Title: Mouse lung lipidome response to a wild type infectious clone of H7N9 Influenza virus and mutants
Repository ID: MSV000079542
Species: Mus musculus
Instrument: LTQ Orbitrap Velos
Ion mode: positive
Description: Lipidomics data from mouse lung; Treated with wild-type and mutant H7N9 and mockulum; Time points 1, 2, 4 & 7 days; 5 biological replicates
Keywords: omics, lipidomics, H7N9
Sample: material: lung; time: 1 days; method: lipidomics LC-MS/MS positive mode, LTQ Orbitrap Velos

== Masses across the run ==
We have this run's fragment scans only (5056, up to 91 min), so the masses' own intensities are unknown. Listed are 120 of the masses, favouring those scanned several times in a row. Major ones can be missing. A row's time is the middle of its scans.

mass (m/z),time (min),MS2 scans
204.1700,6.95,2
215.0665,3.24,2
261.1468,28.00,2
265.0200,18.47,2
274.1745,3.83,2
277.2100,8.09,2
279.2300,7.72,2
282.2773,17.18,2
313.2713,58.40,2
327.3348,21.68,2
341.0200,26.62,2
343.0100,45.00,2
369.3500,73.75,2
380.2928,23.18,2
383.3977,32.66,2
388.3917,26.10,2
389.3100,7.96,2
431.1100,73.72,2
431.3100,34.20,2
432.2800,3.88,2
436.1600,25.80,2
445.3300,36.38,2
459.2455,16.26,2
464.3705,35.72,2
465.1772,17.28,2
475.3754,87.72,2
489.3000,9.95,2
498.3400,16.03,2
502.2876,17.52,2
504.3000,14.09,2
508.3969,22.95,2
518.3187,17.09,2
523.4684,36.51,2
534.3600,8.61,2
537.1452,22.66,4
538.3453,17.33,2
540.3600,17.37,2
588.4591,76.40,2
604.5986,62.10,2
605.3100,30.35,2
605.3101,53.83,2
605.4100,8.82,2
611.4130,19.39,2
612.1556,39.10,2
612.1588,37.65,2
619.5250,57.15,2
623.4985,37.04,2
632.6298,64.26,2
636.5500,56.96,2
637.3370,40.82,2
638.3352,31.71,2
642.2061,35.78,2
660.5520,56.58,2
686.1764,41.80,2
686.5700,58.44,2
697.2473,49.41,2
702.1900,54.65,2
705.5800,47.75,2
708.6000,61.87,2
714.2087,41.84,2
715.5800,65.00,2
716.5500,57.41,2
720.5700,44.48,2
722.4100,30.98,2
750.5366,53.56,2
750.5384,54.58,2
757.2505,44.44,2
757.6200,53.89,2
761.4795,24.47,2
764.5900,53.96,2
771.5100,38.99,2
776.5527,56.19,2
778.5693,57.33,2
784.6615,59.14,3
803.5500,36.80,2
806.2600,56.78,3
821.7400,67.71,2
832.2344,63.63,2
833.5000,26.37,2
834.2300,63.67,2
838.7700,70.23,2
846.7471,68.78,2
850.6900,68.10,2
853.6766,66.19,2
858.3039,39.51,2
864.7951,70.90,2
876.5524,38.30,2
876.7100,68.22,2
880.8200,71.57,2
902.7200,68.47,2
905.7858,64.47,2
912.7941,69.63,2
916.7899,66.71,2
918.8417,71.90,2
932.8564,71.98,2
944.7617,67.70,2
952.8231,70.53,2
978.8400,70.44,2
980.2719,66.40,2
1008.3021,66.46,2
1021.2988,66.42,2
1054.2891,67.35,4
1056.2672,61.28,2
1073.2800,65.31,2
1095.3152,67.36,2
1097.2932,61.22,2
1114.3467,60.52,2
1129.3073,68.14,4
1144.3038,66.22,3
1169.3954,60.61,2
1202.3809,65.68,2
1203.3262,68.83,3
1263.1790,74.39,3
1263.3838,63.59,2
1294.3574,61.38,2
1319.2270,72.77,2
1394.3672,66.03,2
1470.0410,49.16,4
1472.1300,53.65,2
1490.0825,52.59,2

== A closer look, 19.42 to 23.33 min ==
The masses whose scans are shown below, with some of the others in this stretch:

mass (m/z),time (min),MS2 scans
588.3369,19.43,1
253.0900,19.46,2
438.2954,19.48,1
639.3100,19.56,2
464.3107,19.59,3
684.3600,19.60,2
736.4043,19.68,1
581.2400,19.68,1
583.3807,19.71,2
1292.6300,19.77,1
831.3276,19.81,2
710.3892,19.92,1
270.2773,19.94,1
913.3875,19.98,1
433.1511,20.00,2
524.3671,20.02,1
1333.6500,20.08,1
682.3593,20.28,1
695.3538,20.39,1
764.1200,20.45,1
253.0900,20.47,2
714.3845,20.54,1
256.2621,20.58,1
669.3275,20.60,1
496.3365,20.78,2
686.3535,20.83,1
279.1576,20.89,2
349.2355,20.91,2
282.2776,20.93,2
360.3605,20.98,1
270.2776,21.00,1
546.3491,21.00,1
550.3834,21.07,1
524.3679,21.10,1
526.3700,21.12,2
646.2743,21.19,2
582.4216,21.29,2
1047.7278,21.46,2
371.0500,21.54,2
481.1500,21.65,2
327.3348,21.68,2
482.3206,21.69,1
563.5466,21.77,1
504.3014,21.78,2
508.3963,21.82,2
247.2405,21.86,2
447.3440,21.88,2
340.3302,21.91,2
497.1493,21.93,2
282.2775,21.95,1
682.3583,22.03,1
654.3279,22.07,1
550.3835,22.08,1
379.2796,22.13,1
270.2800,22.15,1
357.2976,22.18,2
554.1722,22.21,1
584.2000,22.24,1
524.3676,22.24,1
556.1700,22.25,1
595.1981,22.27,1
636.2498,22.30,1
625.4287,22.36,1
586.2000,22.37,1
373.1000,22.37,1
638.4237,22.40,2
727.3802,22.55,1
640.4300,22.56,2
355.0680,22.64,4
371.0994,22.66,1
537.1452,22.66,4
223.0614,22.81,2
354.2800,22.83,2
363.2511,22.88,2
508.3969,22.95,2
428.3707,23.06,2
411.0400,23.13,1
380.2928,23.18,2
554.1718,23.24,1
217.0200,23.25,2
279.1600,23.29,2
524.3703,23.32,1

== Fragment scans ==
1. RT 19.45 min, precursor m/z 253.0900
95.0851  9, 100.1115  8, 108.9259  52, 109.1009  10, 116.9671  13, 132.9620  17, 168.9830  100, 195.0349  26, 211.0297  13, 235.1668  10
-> Small ions: 109.1009 C8H13+, 95.0851 C7H11+. No confident formula. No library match.

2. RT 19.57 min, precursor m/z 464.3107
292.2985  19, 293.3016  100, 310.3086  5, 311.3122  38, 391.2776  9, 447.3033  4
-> Composition C23H47NO6P+; not identified further. Much of the strong signal is not assigned to this ion.

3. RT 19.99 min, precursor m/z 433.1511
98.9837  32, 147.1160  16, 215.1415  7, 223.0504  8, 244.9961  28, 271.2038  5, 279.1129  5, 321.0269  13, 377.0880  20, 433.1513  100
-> Small ions: 147.1160 C11H15+. Candidate ion formulas, none certain: C24H27NaO4P+, score 0.09. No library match.

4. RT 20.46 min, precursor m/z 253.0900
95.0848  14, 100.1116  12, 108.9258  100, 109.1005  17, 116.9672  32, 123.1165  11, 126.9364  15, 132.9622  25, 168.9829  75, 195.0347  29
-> Small ions: 123.1165 C9H15+, 109.1005 C8H13+, 95.0848 C7H11+. No confident formula. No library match.

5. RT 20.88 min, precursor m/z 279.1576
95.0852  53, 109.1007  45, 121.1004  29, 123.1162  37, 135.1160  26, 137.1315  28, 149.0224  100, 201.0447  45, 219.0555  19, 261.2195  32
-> Likely formula C16H22O4 ([M+H]+, ion C16H23O4+). (p = 0.97). Likely class: Benzene and substituted derivatives.
Peaks: 95.0852 C7H11+; 109.1007 C8H13+; 121.1004 C9H13+; 123.1162 C9H15+; 135.1160 C10H15+; 137.1315 C10H17+; 149.0224 C8H5O3+

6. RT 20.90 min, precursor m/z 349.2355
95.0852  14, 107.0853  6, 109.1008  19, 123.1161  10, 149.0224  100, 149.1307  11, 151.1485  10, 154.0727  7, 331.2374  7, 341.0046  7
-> Likely formula C21H32O4 ([M+H]+, ion C21H33O4+). (p = 0.79).
Peaks: 95.0852 C7H11+; 107.0853 C8H11+; 109.1008 C8H13+; 123.1161 C9H15+; 149.0224 C8H5O3+; 149.1307 C11H17+

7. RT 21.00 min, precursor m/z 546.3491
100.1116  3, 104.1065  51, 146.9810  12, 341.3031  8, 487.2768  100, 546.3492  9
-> Likely the lipid LPC 18:0 (C26H54NO7P, [M+Na]+). (p = 0.83).
Peaks: 104.1065 C5H14NO+; 146.9810 C2H5NaO4P+; 341.3031 C21H41O3+; 487.2768 C23H45NaO7P+; 546.3492 C26H54NNaO7P+ (precursor)

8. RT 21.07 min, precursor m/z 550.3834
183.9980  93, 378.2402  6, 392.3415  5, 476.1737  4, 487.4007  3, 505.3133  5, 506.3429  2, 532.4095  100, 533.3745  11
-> Ion formula probably C28H57NO7P+. This scan alone may not settle the call. Much of the strong signal is not assigned to this ion.

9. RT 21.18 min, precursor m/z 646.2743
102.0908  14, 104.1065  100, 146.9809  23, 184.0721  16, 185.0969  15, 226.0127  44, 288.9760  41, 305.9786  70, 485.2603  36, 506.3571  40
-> Small ions: 104.1065 C5H14NO+, 102.0908 C5H12NO+. Possible markers: 104.1065 (choline). No confident formula. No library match.

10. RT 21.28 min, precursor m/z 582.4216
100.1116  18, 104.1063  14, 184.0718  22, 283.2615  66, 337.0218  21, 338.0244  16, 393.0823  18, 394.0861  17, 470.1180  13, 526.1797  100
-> Small ions: 104.1063 C5H14NO+, 100.1116 C6H14N+. No confident formula. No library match.

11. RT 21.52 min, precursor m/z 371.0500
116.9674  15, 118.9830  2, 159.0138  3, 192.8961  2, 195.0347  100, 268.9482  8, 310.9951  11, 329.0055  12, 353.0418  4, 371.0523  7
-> Candidate ion formulas, none certain: C15H16FN2O4S2+, score 0.36. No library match.

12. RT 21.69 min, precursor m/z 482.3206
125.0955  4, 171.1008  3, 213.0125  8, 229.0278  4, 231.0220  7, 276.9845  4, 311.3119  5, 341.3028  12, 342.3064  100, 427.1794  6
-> Ion formula probably C23H49NO7P+. Another ion of the same compound would help confirm this.

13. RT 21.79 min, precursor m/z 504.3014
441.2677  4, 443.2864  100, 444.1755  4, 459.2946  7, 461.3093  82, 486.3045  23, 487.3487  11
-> Composition C23H48NNaO7P+; not identified further. This scan alone may not settle the call. Much of the strong signal is not assigned to this ion.

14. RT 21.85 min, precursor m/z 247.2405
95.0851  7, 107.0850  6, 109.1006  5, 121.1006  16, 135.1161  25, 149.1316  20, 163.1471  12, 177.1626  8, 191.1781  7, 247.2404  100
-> Composition C18H31+; not identified further. (p = 1.00).
Peaks: 95.0851 C7H11+; 107.0850 C8H11+; 109.1006 C8H13+; 121.1006 C9H13+; 135.1161 C10H15+; 149.1316 C11H17+; 163.1471 C12H19+; 177.1626 C13H21+; 191.1781 C14H23+; 247.2404 C18H31+ (precursor)

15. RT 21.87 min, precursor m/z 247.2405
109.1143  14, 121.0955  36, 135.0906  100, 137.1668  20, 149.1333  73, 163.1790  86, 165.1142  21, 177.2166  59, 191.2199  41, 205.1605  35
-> Composition C18H31+; not identified further. This scan alone may not settle the call. Much of the strong signal is not assigned to this ion.

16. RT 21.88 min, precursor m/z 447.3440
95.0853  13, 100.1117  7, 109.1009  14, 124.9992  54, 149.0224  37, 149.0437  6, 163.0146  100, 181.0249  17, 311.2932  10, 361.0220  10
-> Small ions: 109.1009 C8H13+, 100.1117 C6H14N+, 95.0853 C7H11+. No confident formula. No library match.

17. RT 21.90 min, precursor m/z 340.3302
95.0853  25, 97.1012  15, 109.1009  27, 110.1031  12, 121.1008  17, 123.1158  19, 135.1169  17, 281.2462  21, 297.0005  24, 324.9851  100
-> Small ions: 135.1169 C10H15+, 123.1158 C9H15+, 121.1008 C9H13+, 109.1009 C8H13+, 97.1012 C7H13+, 95.0853 C7H11+. No confident formula. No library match.

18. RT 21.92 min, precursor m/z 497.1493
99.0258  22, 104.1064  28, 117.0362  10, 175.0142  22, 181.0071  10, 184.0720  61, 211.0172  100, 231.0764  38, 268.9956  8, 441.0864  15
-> Losses from the precursor: C4H8 to 441.0864. Small ions: 104.1064 C5H14NO+. Possible markers: 104.1064 (choline). No confident formula. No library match.

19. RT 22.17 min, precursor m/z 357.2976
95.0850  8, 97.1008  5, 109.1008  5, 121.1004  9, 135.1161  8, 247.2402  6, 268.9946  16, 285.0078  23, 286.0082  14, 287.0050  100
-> Composition C21H41O4+; not identified further. Much of the strong signal is not assigned to this ion.

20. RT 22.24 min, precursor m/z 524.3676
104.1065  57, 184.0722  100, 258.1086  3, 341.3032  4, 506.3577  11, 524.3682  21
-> lysophosphatidylcholine; LPC 18:0; C26H54NO7P; [M+H]+.
Peaks: 104.1065 C5H14NO+; 184.0722 C5H15NO4P+; 506.3577 C26H53NO6P+; 524.3682 C26H55NO7P+ (precursor)

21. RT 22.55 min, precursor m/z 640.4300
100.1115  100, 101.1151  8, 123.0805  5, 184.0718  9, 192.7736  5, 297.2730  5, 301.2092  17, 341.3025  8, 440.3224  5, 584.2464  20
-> Small ions: 123.0805 C8H11O+, 100.1115 C6H14N+. No confident formula. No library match.

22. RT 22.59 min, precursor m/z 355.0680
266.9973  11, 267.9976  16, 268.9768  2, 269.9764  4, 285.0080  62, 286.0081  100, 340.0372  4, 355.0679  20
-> Likely siloxane background ion. This scan alone may not settle the call. (p = 0.93)

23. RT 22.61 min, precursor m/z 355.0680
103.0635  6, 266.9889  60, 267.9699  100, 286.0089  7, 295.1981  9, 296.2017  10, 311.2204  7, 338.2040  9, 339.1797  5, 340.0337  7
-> Likely siloxane background ion. This scan alone may not settle the call. (p = 0.93)

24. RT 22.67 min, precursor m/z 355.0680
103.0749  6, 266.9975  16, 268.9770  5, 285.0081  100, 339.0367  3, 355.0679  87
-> Likely siloxane background ion. (p = 0.95)

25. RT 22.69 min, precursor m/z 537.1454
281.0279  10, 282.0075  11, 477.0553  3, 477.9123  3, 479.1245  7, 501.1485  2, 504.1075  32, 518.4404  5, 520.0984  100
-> Likely siloxane background ion. This scan alone may not settle the call. (p = 0.93)

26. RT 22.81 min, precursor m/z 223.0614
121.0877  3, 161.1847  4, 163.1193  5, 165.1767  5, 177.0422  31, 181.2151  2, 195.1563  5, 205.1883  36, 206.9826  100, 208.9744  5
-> Likely siloxane background ion. This scan alone may not settle the call. (p = 0.93)

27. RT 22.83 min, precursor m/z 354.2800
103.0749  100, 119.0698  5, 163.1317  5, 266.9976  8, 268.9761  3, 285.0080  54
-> Small ions: 103.0749 C5H11O2+. No confident formula. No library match.

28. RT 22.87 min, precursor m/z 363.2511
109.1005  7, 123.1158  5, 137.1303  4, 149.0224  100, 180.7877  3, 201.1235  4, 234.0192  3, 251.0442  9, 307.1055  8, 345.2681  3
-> Small ions: 109.1005 C8H13+. Candidate ion formulas, none certain: C22H35O4+, score 0.39. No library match.

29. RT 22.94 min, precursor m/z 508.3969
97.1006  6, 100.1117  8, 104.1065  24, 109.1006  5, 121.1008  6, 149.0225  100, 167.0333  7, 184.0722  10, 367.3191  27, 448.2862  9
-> Small ions: 121.1008 C9H13+, 109.1006 C8H13+, 104.1065 C5H14NO+, 100.1117 C6H14N+, 97.1006 C7H13+. Possible markers: 104.1065 (choline). No confident formula. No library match.

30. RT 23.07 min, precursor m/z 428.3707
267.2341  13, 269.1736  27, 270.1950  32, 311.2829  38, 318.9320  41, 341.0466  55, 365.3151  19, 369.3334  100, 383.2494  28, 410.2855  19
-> Ion formula probably C25H50NO4+. Much of the strong signal is not assigned to this ion.

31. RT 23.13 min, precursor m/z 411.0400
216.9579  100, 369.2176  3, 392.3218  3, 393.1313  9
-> Candidate ion formulas, none certain: C15H15N4O6S2+, score 0.21. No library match.

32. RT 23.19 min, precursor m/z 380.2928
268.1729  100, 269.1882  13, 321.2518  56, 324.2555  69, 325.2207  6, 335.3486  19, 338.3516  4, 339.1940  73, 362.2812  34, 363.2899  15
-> Composition C26H38NO+; not identified further. This scan alone may not settle the call. Much of the strong signal is not assigned to this ion.

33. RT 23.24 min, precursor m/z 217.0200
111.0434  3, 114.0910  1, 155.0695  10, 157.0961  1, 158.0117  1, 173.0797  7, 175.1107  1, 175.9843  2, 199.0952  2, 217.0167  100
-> No confident formula. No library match.

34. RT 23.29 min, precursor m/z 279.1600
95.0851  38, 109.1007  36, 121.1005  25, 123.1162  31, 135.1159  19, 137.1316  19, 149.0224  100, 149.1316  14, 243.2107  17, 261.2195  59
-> Small ions: 149.1316 C11H17+, 137.1316 C10H17+, 135.1159 C10H15+, 123.1162 C9H15+, 121.1005 C9H13+, 109.1007 C8H13+, 95.0851 C7H11+. No confident formula. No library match.

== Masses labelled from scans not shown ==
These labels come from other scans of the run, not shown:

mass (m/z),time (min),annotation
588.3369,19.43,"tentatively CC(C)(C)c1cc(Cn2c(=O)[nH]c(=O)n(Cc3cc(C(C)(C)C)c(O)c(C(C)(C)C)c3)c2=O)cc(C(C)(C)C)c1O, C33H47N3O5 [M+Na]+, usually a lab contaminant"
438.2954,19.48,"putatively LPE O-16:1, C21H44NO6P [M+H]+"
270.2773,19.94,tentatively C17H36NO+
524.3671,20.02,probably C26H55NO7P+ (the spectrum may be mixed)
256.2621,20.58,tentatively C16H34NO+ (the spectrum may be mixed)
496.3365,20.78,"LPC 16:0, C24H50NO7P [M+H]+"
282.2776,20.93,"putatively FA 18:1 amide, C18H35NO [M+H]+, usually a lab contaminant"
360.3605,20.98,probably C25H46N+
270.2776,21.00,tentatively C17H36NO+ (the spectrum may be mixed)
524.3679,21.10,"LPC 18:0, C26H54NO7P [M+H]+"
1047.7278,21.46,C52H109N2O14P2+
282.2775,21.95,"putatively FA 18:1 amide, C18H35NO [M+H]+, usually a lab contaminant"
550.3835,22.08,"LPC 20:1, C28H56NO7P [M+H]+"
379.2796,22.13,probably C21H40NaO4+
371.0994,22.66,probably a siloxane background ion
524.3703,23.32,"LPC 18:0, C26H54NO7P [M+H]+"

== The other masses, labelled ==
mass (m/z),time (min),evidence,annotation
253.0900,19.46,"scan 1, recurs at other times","unknown (perhaps background, or a peak's tail)"
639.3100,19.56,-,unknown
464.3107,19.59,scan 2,probably C23H47NO6P+ (the spectrum may be mixed)
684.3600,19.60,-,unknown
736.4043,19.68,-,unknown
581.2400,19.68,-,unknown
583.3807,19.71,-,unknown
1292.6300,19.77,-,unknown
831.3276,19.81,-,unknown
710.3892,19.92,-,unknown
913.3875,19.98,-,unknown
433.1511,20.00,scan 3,unknown
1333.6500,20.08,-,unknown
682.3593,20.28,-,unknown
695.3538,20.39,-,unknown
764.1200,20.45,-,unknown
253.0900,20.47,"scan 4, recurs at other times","unknown (perhaps background, or a peak's tail)"
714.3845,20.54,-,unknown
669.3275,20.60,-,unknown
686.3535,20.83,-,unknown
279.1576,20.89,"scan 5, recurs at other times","probably C16H22O4 [M+H]+ (perhaps background, or a peak's tail)"
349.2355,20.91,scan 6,probably C21H32O4 [M+H]+
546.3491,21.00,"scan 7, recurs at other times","likely LPC 18:0, C26H54NO7P [M+Na]+ (perhaps background, or a peak's tail)"
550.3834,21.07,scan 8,tentatively C28H57NO7P+ (the spectrum may be mixed)
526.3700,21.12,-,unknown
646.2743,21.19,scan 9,unknown
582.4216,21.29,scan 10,unknown
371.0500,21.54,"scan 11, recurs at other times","unknown (perhaps background, or a peak's tail)"
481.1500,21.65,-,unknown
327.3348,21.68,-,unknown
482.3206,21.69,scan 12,tentatively C23H49NO7P+
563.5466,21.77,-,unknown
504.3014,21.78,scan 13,probably C23H48NNaO7P+ (the spectrum may be mixed)
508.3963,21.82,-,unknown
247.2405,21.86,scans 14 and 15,C18H31+
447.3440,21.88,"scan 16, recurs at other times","unknown (perhaps background, or a peak's tail)"
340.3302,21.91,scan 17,unknown
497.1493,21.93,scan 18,unknown
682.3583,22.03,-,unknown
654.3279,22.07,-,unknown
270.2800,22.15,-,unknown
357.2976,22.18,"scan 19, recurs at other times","probably C21H41O4+ (the spectrum may be mixed) (perhaps background, or a peak's tail)"
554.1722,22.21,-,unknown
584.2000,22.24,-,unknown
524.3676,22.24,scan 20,"LPC 18:0, C26H54NO7P [M+H]+"
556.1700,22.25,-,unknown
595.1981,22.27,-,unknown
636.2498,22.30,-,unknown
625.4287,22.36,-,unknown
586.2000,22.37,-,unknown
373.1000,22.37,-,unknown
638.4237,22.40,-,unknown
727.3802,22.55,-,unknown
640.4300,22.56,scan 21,unknown
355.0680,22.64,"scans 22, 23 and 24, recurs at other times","probably a siloxane background ion (perhaps background, or a peak's tail)"
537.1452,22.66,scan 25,probably a siloxane background ion
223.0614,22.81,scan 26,probably a siloxane background ion
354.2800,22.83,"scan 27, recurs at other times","unknown (perhaps background, or a peak's tail)"
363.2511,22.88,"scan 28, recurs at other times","unknown (perhaps background, or a peak's tail)"
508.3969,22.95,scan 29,unknown
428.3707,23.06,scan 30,tentatively C25H50NO4+ (the spectrum may be mixed)
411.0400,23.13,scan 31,unknown
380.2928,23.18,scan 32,probably C26H38NO+ (the spectrum may be mixed)
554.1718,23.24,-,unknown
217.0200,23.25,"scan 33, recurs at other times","unknown (perhaps background, or a peak's tail)"
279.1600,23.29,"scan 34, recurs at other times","unknown (perhaps background, or a peak's tail)"